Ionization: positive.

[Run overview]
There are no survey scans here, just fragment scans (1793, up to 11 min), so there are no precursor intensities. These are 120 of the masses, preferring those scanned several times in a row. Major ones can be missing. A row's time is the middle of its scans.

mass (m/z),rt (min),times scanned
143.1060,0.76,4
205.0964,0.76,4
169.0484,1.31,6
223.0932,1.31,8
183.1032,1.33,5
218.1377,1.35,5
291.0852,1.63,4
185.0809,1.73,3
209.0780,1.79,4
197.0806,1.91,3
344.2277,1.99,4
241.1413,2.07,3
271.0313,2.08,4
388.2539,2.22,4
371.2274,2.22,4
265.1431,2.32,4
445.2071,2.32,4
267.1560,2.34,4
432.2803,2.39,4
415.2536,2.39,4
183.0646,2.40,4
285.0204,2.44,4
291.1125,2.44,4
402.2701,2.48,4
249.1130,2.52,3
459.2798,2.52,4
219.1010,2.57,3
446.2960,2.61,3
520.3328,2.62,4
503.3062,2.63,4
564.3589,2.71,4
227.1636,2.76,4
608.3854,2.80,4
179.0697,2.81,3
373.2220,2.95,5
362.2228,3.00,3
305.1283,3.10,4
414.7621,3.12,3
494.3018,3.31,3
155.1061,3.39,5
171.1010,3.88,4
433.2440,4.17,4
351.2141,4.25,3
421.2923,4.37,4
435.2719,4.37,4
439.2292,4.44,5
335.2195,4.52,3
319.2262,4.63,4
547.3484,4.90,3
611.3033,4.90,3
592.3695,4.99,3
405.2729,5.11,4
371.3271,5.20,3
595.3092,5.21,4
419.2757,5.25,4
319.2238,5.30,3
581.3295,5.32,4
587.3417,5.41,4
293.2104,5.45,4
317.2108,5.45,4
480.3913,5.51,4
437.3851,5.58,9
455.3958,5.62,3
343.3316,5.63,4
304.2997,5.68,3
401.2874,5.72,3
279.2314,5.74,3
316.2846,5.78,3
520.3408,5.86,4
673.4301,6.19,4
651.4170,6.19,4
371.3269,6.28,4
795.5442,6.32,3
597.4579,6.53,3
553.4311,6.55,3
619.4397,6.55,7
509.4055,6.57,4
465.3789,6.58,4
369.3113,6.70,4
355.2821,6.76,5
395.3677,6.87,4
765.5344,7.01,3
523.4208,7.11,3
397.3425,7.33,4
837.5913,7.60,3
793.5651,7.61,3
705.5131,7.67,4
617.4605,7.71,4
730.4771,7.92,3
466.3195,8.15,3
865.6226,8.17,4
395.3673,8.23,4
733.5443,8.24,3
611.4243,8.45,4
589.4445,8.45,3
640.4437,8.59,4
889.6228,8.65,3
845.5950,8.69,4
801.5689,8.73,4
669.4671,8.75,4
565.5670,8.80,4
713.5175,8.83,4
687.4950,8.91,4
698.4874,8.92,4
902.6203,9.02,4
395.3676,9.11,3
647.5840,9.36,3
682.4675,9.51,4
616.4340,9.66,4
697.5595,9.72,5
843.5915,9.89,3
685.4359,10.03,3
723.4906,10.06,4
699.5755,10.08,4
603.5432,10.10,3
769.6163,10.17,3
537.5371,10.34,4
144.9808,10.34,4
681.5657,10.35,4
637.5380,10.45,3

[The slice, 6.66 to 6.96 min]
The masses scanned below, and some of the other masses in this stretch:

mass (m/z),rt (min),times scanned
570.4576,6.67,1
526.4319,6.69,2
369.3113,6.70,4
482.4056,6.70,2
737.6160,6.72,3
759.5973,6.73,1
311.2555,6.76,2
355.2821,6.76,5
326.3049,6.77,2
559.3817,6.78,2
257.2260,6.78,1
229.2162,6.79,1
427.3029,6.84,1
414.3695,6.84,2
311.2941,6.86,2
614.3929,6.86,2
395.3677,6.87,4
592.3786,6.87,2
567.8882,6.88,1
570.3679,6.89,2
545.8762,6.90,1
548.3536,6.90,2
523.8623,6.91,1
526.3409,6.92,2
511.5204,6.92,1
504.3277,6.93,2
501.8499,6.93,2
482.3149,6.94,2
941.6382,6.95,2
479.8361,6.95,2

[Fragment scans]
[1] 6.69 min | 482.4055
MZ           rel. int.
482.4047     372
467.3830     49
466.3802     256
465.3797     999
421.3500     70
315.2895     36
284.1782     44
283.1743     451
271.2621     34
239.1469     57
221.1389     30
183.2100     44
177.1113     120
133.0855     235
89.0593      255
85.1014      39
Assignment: Ion formula C25H56NO7+; adduct and structure open. This ion alone may not settle the call.

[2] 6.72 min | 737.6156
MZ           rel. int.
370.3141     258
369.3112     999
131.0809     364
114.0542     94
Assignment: Tentative composition C42H81N4O6+. Estimated probability 0.87.
Peak formulas, by exact mass: 369.3112 C21H41N2O3+ | 131.0809 C5H11N2O2+ | 114.0542 C5H8NO2+

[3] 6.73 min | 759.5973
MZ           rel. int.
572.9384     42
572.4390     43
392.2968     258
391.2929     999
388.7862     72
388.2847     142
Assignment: Tentative composition C42H80N4NaO6+. This ion alone may not settle the call. Estimated probability 0.85.
Peak formulas, by exact mass: 572.4390 C32H59N3NaO4+ | 388.2847 C24H38NO3+

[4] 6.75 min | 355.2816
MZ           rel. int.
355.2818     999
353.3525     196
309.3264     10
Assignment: Tentative composition C19H40NaO4+. This ion alone may not settle the call.

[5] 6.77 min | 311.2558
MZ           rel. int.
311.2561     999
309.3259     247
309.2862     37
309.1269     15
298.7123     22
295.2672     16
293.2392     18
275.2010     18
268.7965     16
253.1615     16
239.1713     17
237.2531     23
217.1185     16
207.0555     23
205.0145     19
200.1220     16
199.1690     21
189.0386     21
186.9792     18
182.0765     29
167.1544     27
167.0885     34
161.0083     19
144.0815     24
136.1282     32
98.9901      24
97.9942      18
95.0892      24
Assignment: Ion formula C17H36NaO3+; adduct and structure open. This ion alone may not settle the call.

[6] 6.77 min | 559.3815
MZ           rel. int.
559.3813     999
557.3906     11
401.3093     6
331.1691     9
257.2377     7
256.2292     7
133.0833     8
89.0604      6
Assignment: Tentative composition C28H56NaO9+. This scan alone may not settle the call.

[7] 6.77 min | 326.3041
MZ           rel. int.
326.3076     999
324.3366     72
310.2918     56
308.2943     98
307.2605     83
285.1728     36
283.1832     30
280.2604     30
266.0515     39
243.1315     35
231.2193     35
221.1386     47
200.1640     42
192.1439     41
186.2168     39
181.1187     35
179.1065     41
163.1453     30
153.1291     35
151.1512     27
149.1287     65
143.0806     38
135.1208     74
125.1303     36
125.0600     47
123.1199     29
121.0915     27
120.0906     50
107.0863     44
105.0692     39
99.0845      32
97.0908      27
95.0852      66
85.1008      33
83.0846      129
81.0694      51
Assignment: Mass differences fit C2H6O to 280.2604. Fragments with one fitting formula: 125.0600 C7H9O2+, 105.0692 C8H9+, 95.0852 C7H11+, 85.1008 C6H13+, 83.0846 C6H11+, 81.0694 C6H9+. Formula: undetermined. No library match.

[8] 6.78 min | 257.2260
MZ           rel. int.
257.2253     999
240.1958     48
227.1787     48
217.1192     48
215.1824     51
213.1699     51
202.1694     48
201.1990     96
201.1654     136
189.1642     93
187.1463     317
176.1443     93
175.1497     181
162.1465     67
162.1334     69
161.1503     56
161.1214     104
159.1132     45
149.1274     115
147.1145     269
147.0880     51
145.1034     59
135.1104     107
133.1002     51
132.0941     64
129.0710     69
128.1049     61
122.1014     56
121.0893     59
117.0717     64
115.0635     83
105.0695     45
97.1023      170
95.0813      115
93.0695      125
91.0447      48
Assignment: Tentative composition C19H29+. This scan alone may not settle the call.

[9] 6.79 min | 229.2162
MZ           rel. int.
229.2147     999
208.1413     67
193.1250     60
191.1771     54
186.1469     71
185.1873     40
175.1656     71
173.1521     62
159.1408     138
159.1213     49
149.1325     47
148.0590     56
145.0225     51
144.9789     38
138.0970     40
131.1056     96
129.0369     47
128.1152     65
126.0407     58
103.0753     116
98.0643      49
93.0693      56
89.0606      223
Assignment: Likely formula C14H28O2 ([M+H]+, ion C14H29O2+).

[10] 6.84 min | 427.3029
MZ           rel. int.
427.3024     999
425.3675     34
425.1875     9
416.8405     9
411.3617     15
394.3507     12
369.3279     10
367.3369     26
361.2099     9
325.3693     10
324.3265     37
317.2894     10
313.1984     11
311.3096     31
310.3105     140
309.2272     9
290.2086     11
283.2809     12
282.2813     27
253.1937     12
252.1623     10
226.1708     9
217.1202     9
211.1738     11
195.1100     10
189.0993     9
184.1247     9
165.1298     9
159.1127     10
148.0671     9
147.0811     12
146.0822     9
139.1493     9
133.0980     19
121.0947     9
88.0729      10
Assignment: Tentative composition C22H44NaO6+. This ion alone may not settle the call.

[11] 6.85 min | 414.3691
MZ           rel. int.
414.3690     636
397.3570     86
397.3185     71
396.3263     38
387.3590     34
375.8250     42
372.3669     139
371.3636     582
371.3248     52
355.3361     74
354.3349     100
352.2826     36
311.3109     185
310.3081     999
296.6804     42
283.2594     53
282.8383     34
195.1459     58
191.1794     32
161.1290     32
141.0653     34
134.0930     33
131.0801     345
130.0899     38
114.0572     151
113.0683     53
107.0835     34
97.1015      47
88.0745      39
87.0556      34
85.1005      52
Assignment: Ion formula C23H48N3O3+; adduct and structure open. This scan alone may not settle the call. Estimated probability 0.94.
Peak formulas, by exact mass: 414.3690 C23H48N3O3+ precursor | 371.3636 C22H47N2O2+ | 371.3248 C21H43N2O3+ | 354.3349 C22H44NO2+ | 310.3081 C20H40NO+ | 131.0801 C5H11N2O2+ | 97.1015 C7H13+ | 85.1005 C6H13+
Ranked candidates for C23H47N3O3 [M+H]+: N-[2-[carbamoyl(2-hydroxyethyl)amino]ethyl]octadecanamide, CCCCCCCCCCCCCCCCCC(=O)NCCN(CCO)C(N)=O (0.11) | not listed (0.89)

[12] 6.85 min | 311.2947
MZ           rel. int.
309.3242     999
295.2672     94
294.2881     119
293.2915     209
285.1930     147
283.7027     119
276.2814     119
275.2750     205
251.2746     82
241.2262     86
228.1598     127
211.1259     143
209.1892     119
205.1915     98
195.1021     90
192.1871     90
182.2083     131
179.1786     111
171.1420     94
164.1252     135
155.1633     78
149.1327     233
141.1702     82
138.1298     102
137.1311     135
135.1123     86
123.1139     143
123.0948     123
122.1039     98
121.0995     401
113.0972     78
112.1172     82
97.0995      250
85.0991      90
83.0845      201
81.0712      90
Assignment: Tentative composition C20H39O2+.

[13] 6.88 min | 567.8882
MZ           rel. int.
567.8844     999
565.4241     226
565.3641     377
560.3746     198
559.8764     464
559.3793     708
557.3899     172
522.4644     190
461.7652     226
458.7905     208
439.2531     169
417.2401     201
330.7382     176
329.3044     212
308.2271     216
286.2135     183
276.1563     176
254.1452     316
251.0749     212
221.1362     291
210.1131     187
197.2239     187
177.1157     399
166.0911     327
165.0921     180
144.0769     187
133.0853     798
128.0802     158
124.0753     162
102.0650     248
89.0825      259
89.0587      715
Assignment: Fragments with one fitting formula: 133.0853 C6H13O3+, 124.0753 C7H10NO+, 89.0587 C4H9O2+. Formula: undetermined. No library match.

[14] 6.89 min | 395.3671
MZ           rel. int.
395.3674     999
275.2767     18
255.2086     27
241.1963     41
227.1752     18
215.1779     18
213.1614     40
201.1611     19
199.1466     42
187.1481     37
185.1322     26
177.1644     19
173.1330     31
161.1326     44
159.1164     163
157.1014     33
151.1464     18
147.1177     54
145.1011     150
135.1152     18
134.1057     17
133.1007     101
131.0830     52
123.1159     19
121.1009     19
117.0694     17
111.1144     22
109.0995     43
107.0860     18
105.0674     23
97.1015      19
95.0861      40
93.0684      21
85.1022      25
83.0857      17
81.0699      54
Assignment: Tentative composition C29H47+. Estimated probability 0.88. Likely class: Steroids and steroid derivatives.
Peak formulas, by exact mass: 395.3674 C29H47+ precursor | 215.1779 C16H23+ | 199.1466 C15H19+ | 187.1481 C14H19+ | 185.1322 C14H17+ | 161.1326 C12H17+ | 159.1164 C12H15+ | 157.1014 C12H13+ | 145.1011 C11H13+ | 133.1007 C10H13+ | 123.1159 C9H15+ | 121.1009 C9H13+ | 117.0694 C9H9+ | 107.0860 C8H11+ | 97.1015 C7H13+ | 95.0861 C7H11+ | 83.0857 C6H11+ | 81.0699 C6H9+
Ranked candidates: Ikshusterol, CCC(CCC(C)C1CCC2C3C(O)C=C4CC(O)CCC4(C)C3CCC12C)C(C)C as [M+H-2H2O]+ (0.19) | Stigmast-4-ene-3,6-diol, CCC(CCC(C)C1CCC2C3CC(O)C4=CC(O)CCC4(C)C3CCC12C)C(C)C as [M+H-2H2O]+ (0.04) | CCC(CCC(C)C1CCC2C3C=CC4=CC=CCC4(C)C3CCC12C)C(C)C as [M+H]+ (0.04) | not listed (0.73)

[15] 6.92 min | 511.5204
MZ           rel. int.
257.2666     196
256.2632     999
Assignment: Possibly a dimer of the ion at 256.2632. Tentative formulas, best first: C32H67N2O2+, score 0.57. The first would be C32H66N2O2 as [M+H]+. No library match.

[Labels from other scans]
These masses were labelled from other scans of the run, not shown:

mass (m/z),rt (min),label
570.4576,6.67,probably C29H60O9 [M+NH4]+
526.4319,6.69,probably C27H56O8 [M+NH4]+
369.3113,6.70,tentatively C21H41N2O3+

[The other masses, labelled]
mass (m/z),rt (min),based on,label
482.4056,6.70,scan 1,probably C25H56NO7+
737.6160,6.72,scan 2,tentatively C42H81N4O6+
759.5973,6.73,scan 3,tentatively C42H80N4NaO6+
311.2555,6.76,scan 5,probably C17H36NaO3+
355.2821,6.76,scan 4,tentatively C19H40NaO4+
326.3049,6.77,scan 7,no label
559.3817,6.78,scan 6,tentatively C28H56NaO9+
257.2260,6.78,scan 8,tentatively C19H29+
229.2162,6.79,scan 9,probably C14H28O2 [M+H]+
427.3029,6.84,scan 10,tentatively C22H44NaO6+
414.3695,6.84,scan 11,probably C23H48N3O3+
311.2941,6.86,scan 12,tentatively C20H39O2+
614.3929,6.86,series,"likely an ethoxylated polymer, in a series 44.026 Da apart in neutral mass"
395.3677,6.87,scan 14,tentatively C29H47+
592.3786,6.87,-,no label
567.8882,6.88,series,"likely an ethoxylated polymer, in a series 44.026 Da apart in neutral mass"
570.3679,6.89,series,"likely an ethoxylated polymer, in a series 44.026 Da apart in neutral mass"
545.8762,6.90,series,"likely an ethoxylated polymer, in a series 44.026 Da apart in neutral mass"
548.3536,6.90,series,"likely an ethoxylated polymer, in a series 44.026 Da apart in neutral mass"
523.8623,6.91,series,"likely an ethoxylated polymer, in a series 44.026 Da apart in neutral mass"
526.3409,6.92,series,"likely an ethoxylated polymer, in a series 44.026 Da apart in neutral mass"
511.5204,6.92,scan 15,no label
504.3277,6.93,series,"likely an ethoxylated polymer, in a series 44.026 Da apart in neutral mass"
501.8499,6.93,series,"likely an ethoxylated polymer, in a series 44.026 Da apart in neutral mass"
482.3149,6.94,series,"likely an ethoxylated polymer, in a series 44.026 Da apart in neutral mass"
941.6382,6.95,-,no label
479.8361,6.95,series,"likely an ethoxylated polymer, in a series 44.026 Da apart in neutral mass"